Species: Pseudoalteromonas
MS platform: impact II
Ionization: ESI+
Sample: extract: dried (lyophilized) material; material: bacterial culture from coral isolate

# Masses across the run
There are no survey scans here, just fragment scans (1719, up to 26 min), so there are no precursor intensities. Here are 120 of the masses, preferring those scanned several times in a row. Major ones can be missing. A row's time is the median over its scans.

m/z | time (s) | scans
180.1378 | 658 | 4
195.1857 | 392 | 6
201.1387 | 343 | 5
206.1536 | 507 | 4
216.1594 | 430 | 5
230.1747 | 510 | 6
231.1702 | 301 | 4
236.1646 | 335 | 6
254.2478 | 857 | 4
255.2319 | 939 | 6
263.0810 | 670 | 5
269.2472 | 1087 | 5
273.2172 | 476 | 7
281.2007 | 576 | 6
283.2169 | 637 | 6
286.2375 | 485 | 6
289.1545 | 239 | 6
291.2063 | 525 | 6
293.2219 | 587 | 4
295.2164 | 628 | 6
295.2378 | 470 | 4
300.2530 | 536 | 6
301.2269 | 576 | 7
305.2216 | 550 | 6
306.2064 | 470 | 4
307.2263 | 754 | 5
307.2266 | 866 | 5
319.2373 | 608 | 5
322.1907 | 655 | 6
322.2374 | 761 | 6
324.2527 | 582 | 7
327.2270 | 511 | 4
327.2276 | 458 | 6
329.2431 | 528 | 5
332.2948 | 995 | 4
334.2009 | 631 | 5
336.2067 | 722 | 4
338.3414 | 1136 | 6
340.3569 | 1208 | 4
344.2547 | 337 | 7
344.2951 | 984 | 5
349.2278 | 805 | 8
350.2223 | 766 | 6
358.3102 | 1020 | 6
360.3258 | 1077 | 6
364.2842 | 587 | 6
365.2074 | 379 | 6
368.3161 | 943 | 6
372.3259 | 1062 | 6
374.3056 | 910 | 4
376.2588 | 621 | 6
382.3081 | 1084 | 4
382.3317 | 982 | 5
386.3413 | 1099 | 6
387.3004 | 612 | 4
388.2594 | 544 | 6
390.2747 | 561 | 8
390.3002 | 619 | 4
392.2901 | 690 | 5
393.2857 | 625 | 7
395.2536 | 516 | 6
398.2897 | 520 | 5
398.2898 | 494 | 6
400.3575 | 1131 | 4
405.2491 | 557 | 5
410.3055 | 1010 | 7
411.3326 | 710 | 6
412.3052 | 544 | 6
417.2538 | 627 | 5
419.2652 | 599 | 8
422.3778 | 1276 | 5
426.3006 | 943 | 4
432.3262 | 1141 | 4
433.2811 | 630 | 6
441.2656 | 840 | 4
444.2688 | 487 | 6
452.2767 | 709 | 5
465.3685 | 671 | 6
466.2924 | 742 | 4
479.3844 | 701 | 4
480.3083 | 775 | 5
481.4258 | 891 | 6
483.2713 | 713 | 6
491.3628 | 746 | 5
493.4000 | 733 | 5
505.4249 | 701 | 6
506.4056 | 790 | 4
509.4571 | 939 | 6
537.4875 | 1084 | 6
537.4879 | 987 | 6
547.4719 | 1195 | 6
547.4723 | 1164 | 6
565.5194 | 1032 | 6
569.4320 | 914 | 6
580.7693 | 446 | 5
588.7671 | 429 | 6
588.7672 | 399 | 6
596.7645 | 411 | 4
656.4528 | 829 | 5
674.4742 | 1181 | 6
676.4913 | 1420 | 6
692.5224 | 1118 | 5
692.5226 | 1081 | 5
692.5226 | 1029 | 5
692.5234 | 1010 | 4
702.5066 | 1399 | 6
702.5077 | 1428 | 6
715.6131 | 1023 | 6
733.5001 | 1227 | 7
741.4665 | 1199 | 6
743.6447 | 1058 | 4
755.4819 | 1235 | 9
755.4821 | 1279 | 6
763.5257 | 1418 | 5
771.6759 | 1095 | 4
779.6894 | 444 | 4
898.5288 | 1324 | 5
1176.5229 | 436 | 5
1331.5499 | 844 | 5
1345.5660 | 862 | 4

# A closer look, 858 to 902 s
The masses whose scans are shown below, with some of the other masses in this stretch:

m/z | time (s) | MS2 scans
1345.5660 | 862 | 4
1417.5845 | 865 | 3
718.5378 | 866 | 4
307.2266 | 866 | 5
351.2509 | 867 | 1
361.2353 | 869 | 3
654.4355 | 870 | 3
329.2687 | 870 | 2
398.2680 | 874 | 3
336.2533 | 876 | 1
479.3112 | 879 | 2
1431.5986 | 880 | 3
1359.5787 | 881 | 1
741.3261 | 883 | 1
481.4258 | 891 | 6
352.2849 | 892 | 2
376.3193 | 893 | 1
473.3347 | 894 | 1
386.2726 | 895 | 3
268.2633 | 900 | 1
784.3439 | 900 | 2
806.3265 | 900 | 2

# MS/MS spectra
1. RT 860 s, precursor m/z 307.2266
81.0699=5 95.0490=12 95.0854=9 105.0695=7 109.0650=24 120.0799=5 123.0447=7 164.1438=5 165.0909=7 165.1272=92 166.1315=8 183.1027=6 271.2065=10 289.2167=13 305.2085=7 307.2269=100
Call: The ion is C19H31O3+. Confidence 0.99.
Peaks:
  307.2269 precursor
  289.2167 C19H29O2+ (H2O lost)
  271.2065 C19H27O+ (2 H2O lost)
  165.1272 C11H17O+
  165.0909 C10H13O2+
  123.0447 C7H7O2+
  109.0650 C7H9O+
  105.0695 C8H9+
  95.0854 C7H11+
  95.0490 C6H7O+
  81.0699 C6H9+

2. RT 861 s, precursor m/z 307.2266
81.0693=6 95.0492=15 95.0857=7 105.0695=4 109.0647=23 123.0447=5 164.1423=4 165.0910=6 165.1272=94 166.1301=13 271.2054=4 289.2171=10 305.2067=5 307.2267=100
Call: The ion is C19H31O3+. Confidence 0.99.
Peaks:
  307.2267 precursor
  289.2171 C19H29O2+ (H2O lost)
  271.2054 C19H27O+ (2 H2O lost)
  165.1272 C11H17O+
  165.0910 C10H13O2+
  123.0447 C7H7O2+
  109.0647 C7H9O+
  105.0695 C8H9+
  95.0857 C7H11+
  95.0492 C6H7O+
  81.0693 C6H9+

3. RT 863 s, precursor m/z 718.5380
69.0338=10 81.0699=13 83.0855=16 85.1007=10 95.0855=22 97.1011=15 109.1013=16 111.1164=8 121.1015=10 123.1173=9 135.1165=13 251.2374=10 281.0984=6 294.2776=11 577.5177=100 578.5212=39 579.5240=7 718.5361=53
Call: Lipid: PE 34:1 (C39H76NO8P, [M+H]+). Sum composition; the individual chains are not resolved.
Peaks:
  718.5361 precursor
  577.5177 C37H69O4+
  294.2776 C19H36NO+
  251.2374 C17H31O+
  135.1165 C10H15+
  123.1173 C9H15+
  121.1015 C9H13+
  111.1164 C8H15+
  109.1013 C8H13+
  97.1011 C7H13+
  95.0855 C7H11+
  85.1007 C6H13+
  83.0855 C6H11+
  81.0699 C6H9+
  69.0338 C4H5O+

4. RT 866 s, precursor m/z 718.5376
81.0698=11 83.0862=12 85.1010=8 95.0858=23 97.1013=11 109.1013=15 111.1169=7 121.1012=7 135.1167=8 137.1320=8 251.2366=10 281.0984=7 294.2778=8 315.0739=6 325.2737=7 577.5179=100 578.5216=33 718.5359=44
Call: PE 34:1, C39H76NO8P, [M+H]+; phosphatidylethanolamine by its class-specific fragments.
Peaks:
  718.5359 precursor
  577.5179 C37H69O4+
  325.2737 C20H37O3+
  294.2778 C19H36NO+
  251.2366 C17H31O+
  137.1320 C10H17+
  135.1167 C10H15+
  121.1012 C9H13+
  111.1169 C8H15+
  109.1013 C8H13+
  97.1013 C7H13+
  95.0858 C7H11+
  85.1010 C6H13+
  83.0862 C6H11+
  81.0698 C6H9+

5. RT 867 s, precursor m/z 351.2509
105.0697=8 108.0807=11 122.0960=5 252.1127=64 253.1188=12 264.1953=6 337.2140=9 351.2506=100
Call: The ion is C19H36NaO4+. Another ion of the same compound would help confirm this.

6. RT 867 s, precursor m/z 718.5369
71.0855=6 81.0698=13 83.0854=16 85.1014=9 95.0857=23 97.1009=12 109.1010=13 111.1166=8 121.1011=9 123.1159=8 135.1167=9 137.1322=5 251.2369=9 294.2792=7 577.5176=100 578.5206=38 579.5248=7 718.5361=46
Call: [M+H]+ of PE 34:1, C39H76NO8P (rule-based lipid annotation). Sum composition; the individual chains are not resolved.
Peaks:
  718.5361 precursor
  577.5176 C37H69O4+
  294.2792 C19H36NO+
  251.2369 C17H31O+
  137.1322 C10H17+
  135.1167 C10H15+
  123.1159 C9H15+
  121.1011 C9H13+
  111.1166 C8H15+
  109.1010 C8H13+
  97.1009 C7H13+
  95.0857 C7H11+
  85.1014 C6H13+
  83.0854 C6H11+
  81.0698 C6H9+
  71.0855 C5H11+

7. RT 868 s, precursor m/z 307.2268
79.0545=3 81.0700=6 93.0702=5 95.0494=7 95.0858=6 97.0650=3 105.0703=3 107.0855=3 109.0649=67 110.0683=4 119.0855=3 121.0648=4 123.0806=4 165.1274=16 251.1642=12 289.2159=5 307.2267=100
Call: The ion is C19H31O3+. Confidence 1.00.
Peaks:
  307.2267 precursor
  289.2159 C19H29O2+ (H2O lost)
  251.1642 C15H23O3+ (C4H8 lost)
  165.1274 C11H17O+
  123.0806 C8H11O+
  121.0648 C8H9O+
  119.0855 C9H11+
  109.0649 C7H9O+
  107.0855 C8H11+
  105.0703 C8H9+
  97.0650 C6H9O+
  95.0858 C7H11+
  95.0494 C6H7O+
  93.0702 C7H9+
  81.0700 C6H9+
  79.0545 C6H7+

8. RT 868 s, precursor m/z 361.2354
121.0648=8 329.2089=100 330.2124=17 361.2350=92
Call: The ion is C20H34NaO4+. Confidence 0.92.
Peaks:
  361.2350 precursor
  329.2089 C19H30NaO3+ (CH4O lost)
  121.0648 C8H9O+
Possible structures for C20H34O4 [M+Na]+ (probability):
  CC=CCC(C)C(OC)C(C)C(O)CC1OC(=O)C(C)=CC1CC, p=0.13
  CC=CCC(C)C(OC)C(C)C(CC1OC(=O)C=CC1CC)OC, p=0.03
  not listed, p=0.84

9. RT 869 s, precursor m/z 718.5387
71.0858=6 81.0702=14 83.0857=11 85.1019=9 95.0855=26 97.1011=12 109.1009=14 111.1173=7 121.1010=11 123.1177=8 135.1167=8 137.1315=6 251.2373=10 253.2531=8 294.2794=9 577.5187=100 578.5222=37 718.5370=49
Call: Lipid: PE 34:1 (C39H76NO8P, [M+H]+). Only the total of carbons and double bonds is known.
Peaks:
  718.5370 precursor
  577.5187 C37H69O4+
  294.2794 C19H36NO+
  253.2531 C17H33O+
  251.2373 C17H31O+
  137.1315 C10H17+
  135.1167 C10H15+
  123.1177 C9H15+
  121.1010 C9H13+
  111.1173 C8H15+
  109.1009 C8H13+
  97.1011 C7H13+
  95.0855 C7H11+
  85.1019 C6H13+
  83.0857 C6H11+
  81.0702 C6H9+
  71.0858 C5H11+

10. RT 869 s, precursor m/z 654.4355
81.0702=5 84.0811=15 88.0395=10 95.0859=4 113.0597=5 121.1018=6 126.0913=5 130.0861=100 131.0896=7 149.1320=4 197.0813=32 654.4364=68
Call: Candidate ion formulas, none certain: C39H60NO7+, score 0.81; C34H60N3O9+, score 0.08. Assuming C39H60NO7+: assigned product ions: 197.0813 C10H13O4+, 149.1320 C11H17+, 130.0861 C6H12NO2+, 126.0913 C7H12NO+, 121.1018 C9H13+, 113.0597 C6H9O2+, 95.0859 C7H11+, 88.0395 C3H6NO2+, 84.0811 C5H10N+, 81.0702 C6H9+.

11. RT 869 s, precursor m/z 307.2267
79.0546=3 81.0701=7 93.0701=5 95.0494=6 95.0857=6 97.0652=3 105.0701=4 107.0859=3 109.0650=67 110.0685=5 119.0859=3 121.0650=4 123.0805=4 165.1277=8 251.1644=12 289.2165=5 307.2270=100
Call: The ion is C19H31O3+. Confidence 1.00.
Peaks:
  307.2270 precursor
  289.2165 C19H29O2+ (H2O lost)
  251.1644 C15H23O3+ (C4H8 lost)
  165.1277 C11H17O+
  123.0805 C8H11O+
  121.0650 C8H9O+
  119.0859 C9H11+
  109.0650 C7H9O+
  107.0859 C8H11+
  105.0701 C8H9+
  97.0652 C6H9O+
  95.0857 C7H11+
  95.0494 C6H7O+
  93.0701 C7H9+
  81.0701 C6H9+
  79.0546 C6H7+

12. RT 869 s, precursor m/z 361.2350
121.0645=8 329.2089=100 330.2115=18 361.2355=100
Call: The ion is C20H34NaO4+. Confidence 0.92.
Peaks:
  361.2355 precursor
  329.2089 C19H30NaO3+ (CH4O lost)
  121.0645 C8H9O+
Possible structures for C20H34O4 [M+Na]+ (probability):
  CC=CCC(C)C(OC)C(C)C(O)CC1OC(=O)C(C)=CC1CC, p=0.13
  CC=CCC(C)C(OC)C(C)C(CC1OC(=O)C=CC1CC)OC, p=0.03
  not listed, p=0.84

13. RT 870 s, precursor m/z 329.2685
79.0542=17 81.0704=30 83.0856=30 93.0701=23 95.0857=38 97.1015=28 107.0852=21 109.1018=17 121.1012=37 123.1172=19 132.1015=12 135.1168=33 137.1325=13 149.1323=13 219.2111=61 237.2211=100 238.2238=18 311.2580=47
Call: Precursor loses H2O to 311.2580. Fragments with one fitting formula: 137.1325 C10H17+, 123.1172 C9H15+, 121.1012 C9H13+, 109.1018 C8H13+, 107.0852 C8H11+, 97.1015 C7H13+, 95.0857 C7H11+, 93.0701 C7H9+, 83.0856 C6H11+, 81.0704 C6H9+, 79.0542 C6H7+.

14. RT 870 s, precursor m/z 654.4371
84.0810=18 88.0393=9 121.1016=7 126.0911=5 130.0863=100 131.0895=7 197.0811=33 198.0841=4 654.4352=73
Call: Candidate ion formulas, none certain: C39H60NO7+, score 0.53. Assuming C39H60NO7+: assigned product ions: 197.0811 C10H13O4+, 130.0863 C6H12NO2+, 126.0911 C7H12NO+, 121.1016 C9H13+, 88.0393 C3H6NO2+, 84.0810 C5H10N+.

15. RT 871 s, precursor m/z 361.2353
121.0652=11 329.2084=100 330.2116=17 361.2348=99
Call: The ion is C20H34NaO4+. Confidence 0.92.
Peaks:
  361.2348 precursor
  329.2084 C19H30NaO3+ (CH4O lost)
  121.0652 C8H9O+
Possible structures for C20H34O4 [M+Na]+ (probability):
  CC=CCC(C)C(OC)C(C)C(O)CC1OC(=O)C(C)=CC1CC, p=0.13
  CC=CCC(C)C(OC)C(C)C(CC1OC(=O)C=CC1CC)OC, p=0.03
  not listed, p=0.84

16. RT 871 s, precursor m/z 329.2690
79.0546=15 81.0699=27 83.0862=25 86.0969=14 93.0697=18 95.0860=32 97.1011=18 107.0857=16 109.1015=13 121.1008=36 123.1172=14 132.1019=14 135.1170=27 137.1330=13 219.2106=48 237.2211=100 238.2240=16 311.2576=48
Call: Precursor loses H2O to 311.2576. Fragments with one fitting formula: 137.1330 C10H17+, 123.1172 C9H15+, 121.1008 C9H13+, 109.1015 C8H13+, 107.0857 C8H11+, 97.1011 C7H13+, 95.0860 C7H11+, 93.0697 C7H9+, 86.0969 C5H12N+, 83.0862 C6H11+, 81.0699 C6H9+, 79.0546 C6H7+.

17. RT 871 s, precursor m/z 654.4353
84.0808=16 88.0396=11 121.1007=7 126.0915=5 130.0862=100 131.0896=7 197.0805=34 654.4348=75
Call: Candidate ion formulas, none certain: C39H60NO7+, score 0.75; C34H60N3O9+, score 0.14. Assuming C39H60NO7+: fragments: 197.0805 C10H13O4+, 130.0862 C6H12NO2+, 126.0915 C7H12NO+, 121.1007 C9H13+, 88.0396 C3H6NO2+, 84.0808 C5H10N+.

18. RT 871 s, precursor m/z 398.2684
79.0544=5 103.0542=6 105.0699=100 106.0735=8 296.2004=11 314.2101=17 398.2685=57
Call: Best ion formula, uncertain: C25H36NO3+. Confidence 0.73.
Peaks:
  398.2685 precursor
  314.2101 C20H28NO2+ (C5H8O lost)
  296.2004 C20H26NO+
  105.0699 C8H9+
  103.0542 C8H7+
  79.0544 C6H7+

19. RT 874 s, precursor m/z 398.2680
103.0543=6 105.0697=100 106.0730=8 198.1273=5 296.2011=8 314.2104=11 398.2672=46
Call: Best ion formula, uncertain: C25H36NO3+. Confidence 0.73.
Peaks:
  398.2672 precursor
  314.2104 C20H28NO2+ (C5H8O lost)
  296.2011 C20H26NO+
  198.1273 C14H16N+
  105.0697 C8H9+
  103.0543 C8H7+

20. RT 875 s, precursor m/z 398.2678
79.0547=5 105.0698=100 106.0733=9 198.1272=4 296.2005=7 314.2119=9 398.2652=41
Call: Best ion formula, uncertain: C25H36NO3+. Confidence 0.73.
Peaks:
  398.2652 precursor
  314.2119 C20H28NO2+ (C5H8O lost)
  296.2005 C20H26NO+
  198.1272 C14H16N+
  105.0698 C8H9+
  79.0547 C6H7+

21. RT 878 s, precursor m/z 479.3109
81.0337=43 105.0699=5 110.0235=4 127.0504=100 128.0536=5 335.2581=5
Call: Best ion formula, uncertain: C26H43N2O6+. Confidence 0.67.
Peaks:
  335.2581 C21H35O3+
  127.0504 C5H7N2O2+
  110.0235 C5H4NO2+
  105.0699 C8H9+
  81.0337 C5H5O+
Possible structures for C26H42N2O6 [M+H]+ (probability):
  CCCCCCC=CCCCCCCCC(=O)OCC1OC(n2cc(C)c(=O)[nH]c2=O)CC1O (in silico), p=0.12
  not listed, p=0.88

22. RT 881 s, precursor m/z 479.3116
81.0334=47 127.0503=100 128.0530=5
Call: Best ion formula, uncertain: C26H43N2O6+. Confidence 0.88.
Peaks:
  127.0503 C5H7N2O2+
  81.0334 C5H5O+

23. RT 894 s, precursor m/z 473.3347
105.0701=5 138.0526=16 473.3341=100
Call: Likely formula C26H46N2O4 ([M+Na]+, ion C26H46N2NaO4+). Confidence 0.84. Likely class: Carboxylic acids and derivatives. Another ion of the same compound would help confirm this.
Peaks:
  473.3341 precursor
  138.0526 C5H9NNaO2+
  105.0701 C8H9+

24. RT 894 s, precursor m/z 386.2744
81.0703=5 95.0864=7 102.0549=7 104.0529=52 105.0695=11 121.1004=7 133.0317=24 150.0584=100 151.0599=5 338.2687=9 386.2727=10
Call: Likely the lipid FA 16:1 amide of methionine (C21H39NO3S, [M+H]+). Confidence 0.81.
Peaks:
  386.2727 precursor
  338.2687 C20H36NO3+ (CH4S lost)
  150.0584 C5H12NO2S+
  133.0317 C5H9O2S+
  121.1004 C9H13+
  105.0695 C8H9+
  104.0529 C4H10NS+
  102.0549 C4H8NO2+
  95.0864 C7H11+
  81.0703 C6H9+

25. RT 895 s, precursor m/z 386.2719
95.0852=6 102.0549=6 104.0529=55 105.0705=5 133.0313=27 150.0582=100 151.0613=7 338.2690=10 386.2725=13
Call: Likely the lipid FA 16:1 amide of methionine (C21H39NO3S, [M+H]+). Confidence 0.81.
Peaks:
  386.2725 precursor
  338.2690 C20H36NO3+ (CH4S lost)
  150.0582 C5H12NO2S+
  133.0313 C5H9O2S+
  105.0705 C8H9+
  104.0529 C4H10NS+
  102.0549 C4H8NO2+
  95.0852 C7H11+

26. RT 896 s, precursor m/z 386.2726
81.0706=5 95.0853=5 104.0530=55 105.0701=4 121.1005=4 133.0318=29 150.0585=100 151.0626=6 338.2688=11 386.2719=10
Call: Likely the lipid FA 16:1 amide of methionine (C21H39NO3S, [M+H]+). Confidence 0.81.
Peaks:
  386.2719 precursor
  338.2688 C20H36NO3+ (CH4S lost)
  150.0585 C5H12NO2S+
  133.0318 C5H9O2S+
  121.1005 C9H13+
  105.0701 C8H9+
  104.0530 C4H10NS+
  95.0853 C7H11+
  81.0706 C6H9+

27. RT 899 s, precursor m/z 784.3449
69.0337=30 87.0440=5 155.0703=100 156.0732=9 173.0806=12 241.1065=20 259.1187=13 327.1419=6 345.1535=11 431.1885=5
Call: Fragments with one fitting formula: 155.0703 C8H11O3+, 69.0337 C4H5O+.

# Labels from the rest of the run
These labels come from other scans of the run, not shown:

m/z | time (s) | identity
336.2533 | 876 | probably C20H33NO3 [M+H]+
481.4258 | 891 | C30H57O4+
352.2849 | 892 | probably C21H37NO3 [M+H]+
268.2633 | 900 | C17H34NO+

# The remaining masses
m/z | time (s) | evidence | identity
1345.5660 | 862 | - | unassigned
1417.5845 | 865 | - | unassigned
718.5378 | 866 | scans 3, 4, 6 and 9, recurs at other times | PE 34:1, C39H76NO8P [M+H]+ (perhaps background, or a peak's tail)
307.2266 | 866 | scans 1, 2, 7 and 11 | C19H31O3+
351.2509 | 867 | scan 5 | probably C19H36NaO4+
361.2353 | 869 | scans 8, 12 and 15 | C20H34NaO4+
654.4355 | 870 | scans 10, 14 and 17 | unassigned
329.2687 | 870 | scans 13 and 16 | unassigned
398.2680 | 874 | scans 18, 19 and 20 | tentatively C25H36NO3+
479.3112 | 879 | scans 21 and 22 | tentatively C26H43N2O6+
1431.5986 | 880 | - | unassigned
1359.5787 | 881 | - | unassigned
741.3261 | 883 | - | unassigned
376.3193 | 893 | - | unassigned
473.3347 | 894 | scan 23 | probably C26H46N2O4 [M+Na]+
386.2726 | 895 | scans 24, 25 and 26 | likely FA 16:1 amide of methionine, C21H39NO3S [M+H]+
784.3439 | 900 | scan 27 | unassigned
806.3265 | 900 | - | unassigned